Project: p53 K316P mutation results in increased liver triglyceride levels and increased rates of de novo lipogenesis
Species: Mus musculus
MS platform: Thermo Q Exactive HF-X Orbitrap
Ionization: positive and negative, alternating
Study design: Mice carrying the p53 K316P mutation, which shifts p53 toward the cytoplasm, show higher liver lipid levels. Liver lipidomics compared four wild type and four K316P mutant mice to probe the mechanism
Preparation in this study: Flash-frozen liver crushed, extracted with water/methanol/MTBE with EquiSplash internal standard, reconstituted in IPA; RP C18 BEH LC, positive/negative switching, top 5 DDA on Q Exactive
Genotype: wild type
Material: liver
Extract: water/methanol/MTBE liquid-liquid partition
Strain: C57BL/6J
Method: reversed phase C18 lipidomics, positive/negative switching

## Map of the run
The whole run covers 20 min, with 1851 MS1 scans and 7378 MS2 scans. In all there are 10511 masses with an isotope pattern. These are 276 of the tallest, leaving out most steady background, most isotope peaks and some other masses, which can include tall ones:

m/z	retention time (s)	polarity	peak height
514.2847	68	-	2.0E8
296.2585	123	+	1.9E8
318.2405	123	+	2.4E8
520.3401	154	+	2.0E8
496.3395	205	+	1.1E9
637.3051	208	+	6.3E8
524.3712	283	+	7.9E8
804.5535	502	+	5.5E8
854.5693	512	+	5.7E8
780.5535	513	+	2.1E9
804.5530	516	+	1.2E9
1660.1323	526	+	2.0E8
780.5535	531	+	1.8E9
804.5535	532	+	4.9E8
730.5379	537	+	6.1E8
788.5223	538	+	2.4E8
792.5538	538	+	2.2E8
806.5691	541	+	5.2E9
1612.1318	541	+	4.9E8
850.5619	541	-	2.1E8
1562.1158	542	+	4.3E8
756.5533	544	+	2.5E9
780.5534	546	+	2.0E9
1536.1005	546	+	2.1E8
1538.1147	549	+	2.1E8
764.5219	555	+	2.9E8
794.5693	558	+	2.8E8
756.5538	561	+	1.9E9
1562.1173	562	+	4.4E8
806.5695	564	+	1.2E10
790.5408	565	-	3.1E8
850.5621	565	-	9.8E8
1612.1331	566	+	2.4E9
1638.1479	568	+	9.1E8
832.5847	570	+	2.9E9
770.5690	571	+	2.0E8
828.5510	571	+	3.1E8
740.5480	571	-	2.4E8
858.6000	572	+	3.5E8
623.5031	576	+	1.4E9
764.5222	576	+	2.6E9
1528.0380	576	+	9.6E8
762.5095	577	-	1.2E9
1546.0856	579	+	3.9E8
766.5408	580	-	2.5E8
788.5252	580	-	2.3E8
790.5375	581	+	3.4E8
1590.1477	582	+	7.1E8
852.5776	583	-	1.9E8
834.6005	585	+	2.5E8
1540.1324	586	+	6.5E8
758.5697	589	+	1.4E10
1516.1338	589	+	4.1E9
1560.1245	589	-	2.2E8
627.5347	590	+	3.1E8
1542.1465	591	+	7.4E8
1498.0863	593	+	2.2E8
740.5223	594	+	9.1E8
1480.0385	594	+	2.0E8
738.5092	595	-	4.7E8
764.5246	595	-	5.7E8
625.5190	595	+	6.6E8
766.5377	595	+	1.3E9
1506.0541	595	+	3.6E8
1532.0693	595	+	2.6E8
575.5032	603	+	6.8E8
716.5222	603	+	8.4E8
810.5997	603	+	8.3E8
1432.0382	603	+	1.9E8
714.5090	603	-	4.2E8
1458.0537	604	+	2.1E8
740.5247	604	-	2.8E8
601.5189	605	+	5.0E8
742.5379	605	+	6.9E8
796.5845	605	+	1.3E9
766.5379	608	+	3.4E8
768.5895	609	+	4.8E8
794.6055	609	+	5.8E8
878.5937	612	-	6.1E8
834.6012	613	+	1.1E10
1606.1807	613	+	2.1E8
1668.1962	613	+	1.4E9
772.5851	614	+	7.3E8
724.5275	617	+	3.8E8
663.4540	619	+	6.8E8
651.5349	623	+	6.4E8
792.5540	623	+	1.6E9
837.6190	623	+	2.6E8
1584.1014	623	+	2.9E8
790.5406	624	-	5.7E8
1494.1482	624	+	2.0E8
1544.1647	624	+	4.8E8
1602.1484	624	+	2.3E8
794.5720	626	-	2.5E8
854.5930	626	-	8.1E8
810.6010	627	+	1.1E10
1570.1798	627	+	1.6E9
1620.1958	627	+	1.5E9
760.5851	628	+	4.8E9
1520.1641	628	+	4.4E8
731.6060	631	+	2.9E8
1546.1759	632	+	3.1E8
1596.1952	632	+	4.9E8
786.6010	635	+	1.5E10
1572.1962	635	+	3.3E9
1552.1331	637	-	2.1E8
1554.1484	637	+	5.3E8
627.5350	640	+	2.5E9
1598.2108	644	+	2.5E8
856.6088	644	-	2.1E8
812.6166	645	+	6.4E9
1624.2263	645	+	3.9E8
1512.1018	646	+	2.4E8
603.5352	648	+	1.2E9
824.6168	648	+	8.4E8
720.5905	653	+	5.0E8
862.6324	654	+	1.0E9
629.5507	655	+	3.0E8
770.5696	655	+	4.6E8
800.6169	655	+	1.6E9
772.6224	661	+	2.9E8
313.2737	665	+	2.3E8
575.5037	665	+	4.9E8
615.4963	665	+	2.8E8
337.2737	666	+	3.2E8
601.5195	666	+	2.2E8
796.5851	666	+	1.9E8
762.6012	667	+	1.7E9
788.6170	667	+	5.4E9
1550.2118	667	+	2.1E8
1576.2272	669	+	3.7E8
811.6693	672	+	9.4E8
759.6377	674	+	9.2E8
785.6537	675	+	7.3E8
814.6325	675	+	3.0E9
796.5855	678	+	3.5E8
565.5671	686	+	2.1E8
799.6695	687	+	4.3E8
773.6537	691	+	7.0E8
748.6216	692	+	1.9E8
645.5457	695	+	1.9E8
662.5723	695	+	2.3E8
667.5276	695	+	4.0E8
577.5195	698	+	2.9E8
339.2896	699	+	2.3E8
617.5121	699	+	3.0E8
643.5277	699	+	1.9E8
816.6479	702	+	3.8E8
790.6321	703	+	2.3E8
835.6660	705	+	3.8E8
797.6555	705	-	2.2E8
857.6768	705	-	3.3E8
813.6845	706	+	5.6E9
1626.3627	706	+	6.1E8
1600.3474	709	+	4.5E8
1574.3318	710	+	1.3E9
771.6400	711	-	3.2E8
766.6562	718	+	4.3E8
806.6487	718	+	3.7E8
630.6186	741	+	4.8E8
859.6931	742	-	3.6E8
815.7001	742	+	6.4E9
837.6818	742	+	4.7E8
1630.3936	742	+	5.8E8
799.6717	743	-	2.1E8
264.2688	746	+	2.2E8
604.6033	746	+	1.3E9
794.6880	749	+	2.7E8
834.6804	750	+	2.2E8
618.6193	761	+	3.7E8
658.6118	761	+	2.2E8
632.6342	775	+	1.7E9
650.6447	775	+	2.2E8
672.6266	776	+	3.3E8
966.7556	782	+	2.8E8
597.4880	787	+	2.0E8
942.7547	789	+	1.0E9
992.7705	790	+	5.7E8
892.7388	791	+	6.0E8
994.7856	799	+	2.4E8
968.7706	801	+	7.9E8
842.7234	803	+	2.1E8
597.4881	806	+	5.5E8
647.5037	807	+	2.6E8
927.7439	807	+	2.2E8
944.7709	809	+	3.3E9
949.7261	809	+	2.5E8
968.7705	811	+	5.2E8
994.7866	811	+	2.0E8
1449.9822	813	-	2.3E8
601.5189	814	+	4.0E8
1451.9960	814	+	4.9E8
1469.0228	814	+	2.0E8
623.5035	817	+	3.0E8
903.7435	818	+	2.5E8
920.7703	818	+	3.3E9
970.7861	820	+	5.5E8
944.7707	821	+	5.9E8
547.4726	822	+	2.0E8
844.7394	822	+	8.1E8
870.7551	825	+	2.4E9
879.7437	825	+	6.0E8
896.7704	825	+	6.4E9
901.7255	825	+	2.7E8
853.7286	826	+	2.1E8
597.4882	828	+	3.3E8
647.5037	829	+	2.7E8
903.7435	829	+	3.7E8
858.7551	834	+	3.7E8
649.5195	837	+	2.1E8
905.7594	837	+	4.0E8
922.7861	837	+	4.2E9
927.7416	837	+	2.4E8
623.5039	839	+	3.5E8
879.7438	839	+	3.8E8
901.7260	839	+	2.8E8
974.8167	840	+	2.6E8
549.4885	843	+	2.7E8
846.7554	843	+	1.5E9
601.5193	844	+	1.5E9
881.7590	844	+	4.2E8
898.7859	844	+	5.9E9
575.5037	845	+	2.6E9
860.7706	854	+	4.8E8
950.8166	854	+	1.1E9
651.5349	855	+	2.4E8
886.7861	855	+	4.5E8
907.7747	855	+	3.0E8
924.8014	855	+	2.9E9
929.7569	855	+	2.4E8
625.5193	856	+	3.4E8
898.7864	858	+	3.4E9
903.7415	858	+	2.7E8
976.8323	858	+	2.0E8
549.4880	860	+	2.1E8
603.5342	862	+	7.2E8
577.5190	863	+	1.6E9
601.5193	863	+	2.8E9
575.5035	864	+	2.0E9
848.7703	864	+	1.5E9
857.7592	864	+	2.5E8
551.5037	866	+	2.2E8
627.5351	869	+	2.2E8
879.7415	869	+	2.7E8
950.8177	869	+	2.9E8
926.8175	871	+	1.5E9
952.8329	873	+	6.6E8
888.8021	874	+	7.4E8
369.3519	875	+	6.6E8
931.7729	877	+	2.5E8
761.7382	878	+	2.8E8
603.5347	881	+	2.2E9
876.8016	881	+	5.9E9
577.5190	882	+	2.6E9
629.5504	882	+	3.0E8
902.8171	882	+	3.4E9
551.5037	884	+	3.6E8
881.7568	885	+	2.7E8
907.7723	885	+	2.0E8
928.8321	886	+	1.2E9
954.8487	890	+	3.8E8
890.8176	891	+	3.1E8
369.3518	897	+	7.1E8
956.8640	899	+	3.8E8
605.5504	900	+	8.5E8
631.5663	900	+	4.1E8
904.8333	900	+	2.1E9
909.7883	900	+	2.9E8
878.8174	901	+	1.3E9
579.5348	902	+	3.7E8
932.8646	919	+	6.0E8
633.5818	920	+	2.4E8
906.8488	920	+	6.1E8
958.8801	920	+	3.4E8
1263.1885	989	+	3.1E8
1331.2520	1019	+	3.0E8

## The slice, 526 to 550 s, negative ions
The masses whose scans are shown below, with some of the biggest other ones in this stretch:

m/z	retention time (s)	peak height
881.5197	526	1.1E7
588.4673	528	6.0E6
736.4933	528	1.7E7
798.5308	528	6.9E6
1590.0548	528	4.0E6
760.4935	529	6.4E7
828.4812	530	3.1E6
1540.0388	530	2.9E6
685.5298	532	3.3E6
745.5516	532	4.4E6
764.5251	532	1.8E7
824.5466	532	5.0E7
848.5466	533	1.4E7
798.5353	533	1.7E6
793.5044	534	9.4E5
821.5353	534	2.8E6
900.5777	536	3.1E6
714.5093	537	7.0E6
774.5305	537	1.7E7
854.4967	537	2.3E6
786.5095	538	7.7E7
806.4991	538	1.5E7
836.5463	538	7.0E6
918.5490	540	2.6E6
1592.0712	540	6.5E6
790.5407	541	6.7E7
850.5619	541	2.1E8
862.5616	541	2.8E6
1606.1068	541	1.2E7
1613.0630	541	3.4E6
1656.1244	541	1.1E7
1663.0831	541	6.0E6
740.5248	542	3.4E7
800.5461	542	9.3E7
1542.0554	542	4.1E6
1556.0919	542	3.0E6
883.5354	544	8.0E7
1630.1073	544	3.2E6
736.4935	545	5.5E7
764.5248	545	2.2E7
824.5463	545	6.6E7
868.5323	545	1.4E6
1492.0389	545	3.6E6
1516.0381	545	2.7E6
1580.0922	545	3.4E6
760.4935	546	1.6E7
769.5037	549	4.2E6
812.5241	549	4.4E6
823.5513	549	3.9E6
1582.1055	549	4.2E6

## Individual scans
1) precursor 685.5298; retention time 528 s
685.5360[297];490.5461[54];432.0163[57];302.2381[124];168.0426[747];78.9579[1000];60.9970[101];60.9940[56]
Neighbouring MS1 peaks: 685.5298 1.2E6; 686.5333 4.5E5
Tentative composition C38H74N2O6P-.

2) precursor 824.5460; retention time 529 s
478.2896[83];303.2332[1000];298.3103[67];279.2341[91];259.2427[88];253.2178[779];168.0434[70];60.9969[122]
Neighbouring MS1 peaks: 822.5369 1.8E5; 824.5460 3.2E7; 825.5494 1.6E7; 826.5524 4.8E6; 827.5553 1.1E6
C45H79NO10P-; most likely C44H78NO8P as [M+HCOO]-. No structure assigned. Confidence 0.94. Likely class: Glycerophospholipids.
Peak formulas, by exact mass:
  m/z 303.2332 C20H31O2-
  m/z 279.2341 C18H31O2-
  m/z 253.2178 C16H29O2-
  m/z 168.0434 C4H11NO4P-

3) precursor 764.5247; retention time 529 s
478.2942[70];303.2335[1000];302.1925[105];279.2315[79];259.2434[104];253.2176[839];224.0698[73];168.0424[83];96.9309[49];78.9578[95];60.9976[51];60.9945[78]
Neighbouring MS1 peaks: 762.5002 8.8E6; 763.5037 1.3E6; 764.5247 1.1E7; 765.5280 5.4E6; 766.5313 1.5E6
C43H75NO8P-; most likely C43H76NO8P as [M-H]-. No structure assigned. Confidence 0.96.
Peak formulas, by exact mass:
  m/z 478.2942 C23H45NO7P-
  m/z 303.2335 C20H31O2-
  m/z 302.1925 C22H24N-
  m/z 259.2434 C19H31-
  m/z 253.2176 C16H29O2-
  m/z 224.0698 C7H15NO5P-
Chance of each structure for C43H76NO8P [M-H]-:
  CCCCCC=CCC=CCC=CCC=CCCCC(=O)OC(COC(=O)CCCCCCCC=CCCCCCC)COP(=O)(O)OCCN(C)C: 0.29
  CCCCCC=CCC=CCC=CCC=CCCCC(=O)OCC(COP(=O)(O)OCCN(C)C)OC(=O)CCCCCCCC=CCCCCCC: 0.17
  none of these: 0.54

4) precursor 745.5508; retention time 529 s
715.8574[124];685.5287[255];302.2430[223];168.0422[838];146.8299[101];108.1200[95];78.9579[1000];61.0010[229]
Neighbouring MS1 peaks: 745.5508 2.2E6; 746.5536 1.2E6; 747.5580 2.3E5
Tentative composition C40H78N2O8P-. This ion alone may not settle the call.

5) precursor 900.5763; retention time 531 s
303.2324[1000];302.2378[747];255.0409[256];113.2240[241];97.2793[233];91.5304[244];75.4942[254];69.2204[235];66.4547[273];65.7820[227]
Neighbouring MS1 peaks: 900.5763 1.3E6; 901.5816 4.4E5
Tentative composition C51H83NO10P-. A better scan would help confirm this.

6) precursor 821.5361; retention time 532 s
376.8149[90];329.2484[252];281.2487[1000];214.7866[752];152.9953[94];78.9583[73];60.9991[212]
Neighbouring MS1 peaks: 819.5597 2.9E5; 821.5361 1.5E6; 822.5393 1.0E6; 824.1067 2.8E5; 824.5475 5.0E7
[M-H]- of PG 18:1_22:5, C46H79O10P (rule-based lipid annotation).
Peak formulas, by exact mass:
  m/z 329.2484 C22H33O2-
  m/z 281.2487 C18H33O2-

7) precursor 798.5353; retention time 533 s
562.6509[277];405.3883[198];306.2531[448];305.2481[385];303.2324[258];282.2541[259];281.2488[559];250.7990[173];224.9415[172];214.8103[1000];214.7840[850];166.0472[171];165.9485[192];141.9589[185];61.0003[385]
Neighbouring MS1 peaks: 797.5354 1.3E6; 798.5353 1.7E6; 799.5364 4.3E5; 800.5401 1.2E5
Tentative composition C44H78O10P-. The selected precursor is its M+1 isotope peak.

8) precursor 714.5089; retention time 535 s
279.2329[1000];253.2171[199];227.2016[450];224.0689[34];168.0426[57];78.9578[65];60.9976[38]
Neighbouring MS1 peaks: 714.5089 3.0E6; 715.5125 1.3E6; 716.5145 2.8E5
C39H73NO8P-; most likely C39H74NO8P as [M-H]-. No structure assigned. Confidence 0.96.
Peak formulas, by exact mass:
  m/z 279.2329 C18H31O2-
  m/z 253.2171 C16H29O2-
  m/z 227.2016 C14H27O2-
Chance of each structure for C39H74NO8P [M-H]-:
  CCCCCC=CCC=CCCCCCCCC(=O)OC(COC(=O)CCCCCCCCCCCCC)COP(=O)(O)OCCN(C)C: 0.26
  CCCCCC=CCC=CCCCCCCCC(=O)OCC(COP(=O)(O)OCCN(C)C)OC(=O)CCCCCCCCCCCCC: 0.22
  none of these: 0.52

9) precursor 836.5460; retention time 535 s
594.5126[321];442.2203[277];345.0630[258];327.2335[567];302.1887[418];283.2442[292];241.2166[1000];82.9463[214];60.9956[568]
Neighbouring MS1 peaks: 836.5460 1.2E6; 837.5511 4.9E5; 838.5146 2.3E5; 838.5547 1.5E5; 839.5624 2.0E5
The ion is C46H79NO10P-.

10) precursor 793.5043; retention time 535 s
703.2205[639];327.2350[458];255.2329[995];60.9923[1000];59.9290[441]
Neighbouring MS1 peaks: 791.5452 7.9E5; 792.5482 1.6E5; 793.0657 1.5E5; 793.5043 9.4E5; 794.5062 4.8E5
Tentative composition C44H74O10P-.

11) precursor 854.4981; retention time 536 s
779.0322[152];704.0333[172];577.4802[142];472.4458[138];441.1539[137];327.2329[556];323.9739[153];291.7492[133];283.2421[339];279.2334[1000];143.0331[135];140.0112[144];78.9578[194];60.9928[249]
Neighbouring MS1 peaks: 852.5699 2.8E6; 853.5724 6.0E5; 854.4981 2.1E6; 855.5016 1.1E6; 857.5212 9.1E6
Tentative composition C48H73NO10P-. Confidence 0.57.
Peak formulas, by exact mass:
  m/z 279.2334 C18H31O2-
  m/z 140.0112 C6H4O4-•
  m/z 60.9928 CHO3-

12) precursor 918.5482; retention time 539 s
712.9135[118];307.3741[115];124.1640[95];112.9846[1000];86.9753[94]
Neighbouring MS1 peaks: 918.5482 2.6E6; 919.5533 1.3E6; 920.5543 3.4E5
The ion is C48H82NNaO12P-. This ion alone may not settle the call.

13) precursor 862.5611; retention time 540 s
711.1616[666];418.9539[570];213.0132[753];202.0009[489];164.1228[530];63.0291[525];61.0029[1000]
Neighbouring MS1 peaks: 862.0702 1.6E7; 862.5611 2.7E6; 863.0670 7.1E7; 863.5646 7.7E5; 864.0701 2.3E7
Tentative composition C48H81NO10P-. Some main peaks are unassigned, so the spectrum may be mixed. The spectrum may be mixed.

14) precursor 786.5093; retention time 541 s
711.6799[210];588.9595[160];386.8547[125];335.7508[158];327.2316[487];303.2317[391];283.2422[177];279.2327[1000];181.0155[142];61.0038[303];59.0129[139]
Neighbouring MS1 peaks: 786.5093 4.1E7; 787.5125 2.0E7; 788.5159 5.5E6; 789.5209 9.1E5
C45H73NO8P-; most likely C45H74NO8P as [M-H]-. No structure assigned.

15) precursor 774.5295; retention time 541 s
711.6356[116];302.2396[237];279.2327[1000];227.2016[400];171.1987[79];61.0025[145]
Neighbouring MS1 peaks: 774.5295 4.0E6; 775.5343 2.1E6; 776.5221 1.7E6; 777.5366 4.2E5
C41H77NO10P-; most likely C40H76NO8P as [M+HCOO]-. No structure assigned. Confidence 0.71. Likely class: Glycerophospholipids.
Peak formulas, by exact mass:
  m/z 279.2327 C18H31O2-
  m/z 227.2016 C14H27O2-

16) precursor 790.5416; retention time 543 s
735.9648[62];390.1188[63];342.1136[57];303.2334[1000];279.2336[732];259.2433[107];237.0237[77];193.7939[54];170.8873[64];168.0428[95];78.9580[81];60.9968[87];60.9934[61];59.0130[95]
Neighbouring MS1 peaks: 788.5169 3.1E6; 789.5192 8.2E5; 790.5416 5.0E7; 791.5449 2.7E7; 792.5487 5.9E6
C45H77NO8P-; most likely C45H78NO8P as [M-H]-. No structure assigned. Confidence 0.94. Likely class: Glycerophospholipids.
Peak formulas, by exact mass:
  m/z 303.2334 C20H31O2-
  m/z 279.2336 C18H31O2-
  m/z 259.2433 C19H31-
  m/z 168.0428 C4H11NO4P-
  m/z 60.9934 CHO3-

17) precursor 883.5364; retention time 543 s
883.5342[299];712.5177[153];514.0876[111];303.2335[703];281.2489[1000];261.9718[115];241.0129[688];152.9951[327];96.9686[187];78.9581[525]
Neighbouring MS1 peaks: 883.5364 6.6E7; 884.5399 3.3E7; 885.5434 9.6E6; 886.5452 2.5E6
Level 3: PI 18:1_20:4 | C47H81O13P | [M-H]-.
Peak formulas, by exact mass:
  m/z 883.5342 C47H80O13P- precursor
  m/z 712.5177 C40H72O10-•
  m/z 303.2335 C20H31O2-
  m/z 281.2489 C18H33O2-
  m/z 241.0129 C6H10O8P-

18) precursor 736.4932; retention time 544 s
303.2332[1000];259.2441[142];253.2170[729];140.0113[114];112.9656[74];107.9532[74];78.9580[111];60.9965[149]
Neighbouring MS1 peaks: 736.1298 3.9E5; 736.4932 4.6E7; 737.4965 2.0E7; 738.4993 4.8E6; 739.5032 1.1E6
The fragments point to phosphatidylethanolamine: PE 16:1_20:4, C41H72NO8P, [M-H]-.
Peak formulas, by exact mass:
  m/z 303.2332 C20H31O2-
  m/z 259.2441 C19H31-
  m/z 253.2170 C16H29O2-
  m/z 140.0113 C6H4O4-•

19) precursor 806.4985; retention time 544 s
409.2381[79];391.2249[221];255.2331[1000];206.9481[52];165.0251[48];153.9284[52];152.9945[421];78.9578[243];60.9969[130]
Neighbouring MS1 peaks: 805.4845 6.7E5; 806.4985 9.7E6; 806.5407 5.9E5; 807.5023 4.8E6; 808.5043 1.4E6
The ion is C44H73NO10P-. This ion alone may not settle the call.

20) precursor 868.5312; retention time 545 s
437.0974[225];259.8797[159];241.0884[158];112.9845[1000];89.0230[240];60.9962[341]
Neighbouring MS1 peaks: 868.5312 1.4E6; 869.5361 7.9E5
The ion is C44H80NNaO12P-. This ion alone may not settle the call.

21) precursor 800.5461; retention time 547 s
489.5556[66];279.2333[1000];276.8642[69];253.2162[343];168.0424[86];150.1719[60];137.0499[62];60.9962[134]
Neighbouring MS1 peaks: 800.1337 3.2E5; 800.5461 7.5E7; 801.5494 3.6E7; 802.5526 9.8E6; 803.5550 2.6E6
Probably PE 36:3, C41H76NO8P, as [M+CH3COO]-. This ion alone may not settle the call. Confidence 0.77.
Peak formulas, by exact mass:
  m/z 279.2333 C18H31O2-

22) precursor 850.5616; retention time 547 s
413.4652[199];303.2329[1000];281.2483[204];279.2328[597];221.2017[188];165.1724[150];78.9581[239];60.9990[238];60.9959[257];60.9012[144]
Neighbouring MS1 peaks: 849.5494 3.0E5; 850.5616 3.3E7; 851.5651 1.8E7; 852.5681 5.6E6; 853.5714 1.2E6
C47H81NO10P-; most likely C46H80NO8P as [M+HCOO]-. No structure assigned. Confidence 0.88. Likely class: Glycerophospholipids.
Peak formulas, by exact mass:
  m/z 303.2329 C20H31O2-
  m/z 281.2483 C18H33O2-
  m/z 279.2328 C18H31O2-

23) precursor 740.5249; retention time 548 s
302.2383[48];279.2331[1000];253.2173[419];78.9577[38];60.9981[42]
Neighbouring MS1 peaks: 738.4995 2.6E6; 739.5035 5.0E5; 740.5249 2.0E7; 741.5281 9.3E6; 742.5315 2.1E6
Comes out with scan 21, and together they fit one molecule, C41H76NO8P, as [M+CH3COO]- there and [M-H]- here. So this ion is probably C41H75NO8P-.
Peak formulas, by exact mass:
  m/z 279.2331 C18H31O2-
  m/z 253.2173 C16H29O2-

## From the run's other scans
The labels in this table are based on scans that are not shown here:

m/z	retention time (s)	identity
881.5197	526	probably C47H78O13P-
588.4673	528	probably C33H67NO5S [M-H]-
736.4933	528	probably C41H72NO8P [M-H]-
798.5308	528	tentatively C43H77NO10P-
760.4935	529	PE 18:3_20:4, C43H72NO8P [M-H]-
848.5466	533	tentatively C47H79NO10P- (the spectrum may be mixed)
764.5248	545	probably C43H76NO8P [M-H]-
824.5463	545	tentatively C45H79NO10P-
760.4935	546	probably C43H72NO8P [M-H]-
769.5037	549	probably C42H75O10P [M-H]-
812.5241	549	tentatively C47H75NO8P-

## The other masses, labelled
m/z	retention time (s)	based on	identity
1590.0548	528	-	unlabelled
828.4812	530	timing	probably [M-H+HCOONa]- of the molecule that gives 760.4935 (PE 18:3_20:4)
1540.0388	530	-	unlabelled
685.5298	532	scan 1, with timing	C38H74N2O6P-, probably an in-source fragment of the molecule that gives 745.5516 (tentatively C40H78N2O8P-)
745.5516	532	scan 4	tentatively C40H78N2O8P-
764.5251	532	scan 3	probably C43H76NO8P [M-H]-
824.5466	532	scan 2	probably C44H78NO8P [M+HCOO]-
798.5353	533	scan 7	perhaps an isotope peak of C44H78O10P-
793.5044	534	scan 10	tentatively C44H74O10P-
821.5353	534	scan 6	PG 18:1_22:5 or its isomer BMP, C46H79O10P [M-H]-
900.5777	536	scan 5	tentatively C51H83NO10P-
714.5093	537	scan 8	probably C39H74NO8P [M-H]-
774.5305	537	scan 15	probably C40H76NO8P [M+HCOO]-
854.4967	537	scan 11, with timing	tentatively C48H73NO10P-, though it may just be [M-H+HCOONa]- of the molecule that gives 786.5095 (C45H74NO8P)
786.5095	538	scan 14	probably C45H74NO8P [M-H]-
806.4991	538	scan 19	probably C44H73NO10P-
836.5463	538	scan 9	probably C46H79NO10P-
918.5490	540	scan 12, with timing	probably [M+HCOO+HCOONa]- of the molecule that gives 850.5619 (C46H80NO8P)
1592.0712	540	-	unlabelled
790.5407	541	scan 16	probably C45H78NO8P [M-H]-
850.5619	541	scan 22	probably C46H80NO8P [M+HCOO]-
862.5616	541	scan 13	tentatively C48H81NO10P- (the spectrum may be mixed)
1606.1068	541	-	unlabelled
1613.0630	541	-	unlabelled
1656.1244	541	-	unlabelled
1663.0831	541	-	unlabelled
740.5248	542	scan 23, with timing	probably [M-H]- of the molecule that gives 800.5461 (likely PE 36:3)
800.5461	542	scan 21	likely PE 36:3, C41H76NO8P [M+CH3COO]-
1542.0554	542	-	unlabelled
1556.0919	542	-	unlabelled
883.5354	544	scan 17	PI 18:1_20:4, C47H81O13P [M-H]-
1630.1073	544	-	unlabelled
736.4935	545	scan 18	PE 16:1_20:4, C41H72NO8P [M-H]-
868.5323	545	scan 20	probably C44H80NNaO12P-
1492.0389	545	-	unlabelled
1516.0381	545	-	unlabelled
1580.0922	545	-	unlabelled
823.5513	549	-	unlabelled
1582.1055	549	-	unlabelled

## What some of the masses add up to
- At 529 s, 2 masses probably come from one molecule, PE 18:3_20:4 (C43H72NO8P): 760.4935 [M-H]- and 828.4812 [M-H+HCOONa]-.
- At 541 s, 2 masses probably come from one molecule, C46H80NO8P: 850.5619 [M+HCOO]- and 918.5490 [M+HCOO+HCOONa]-.
- At 542 s, 2 masses probably come from one molecule, likely PE 36:3 (C41H76NO8P): 800.5461 [M+CH3COO]- and 740.5248 [M-H]-.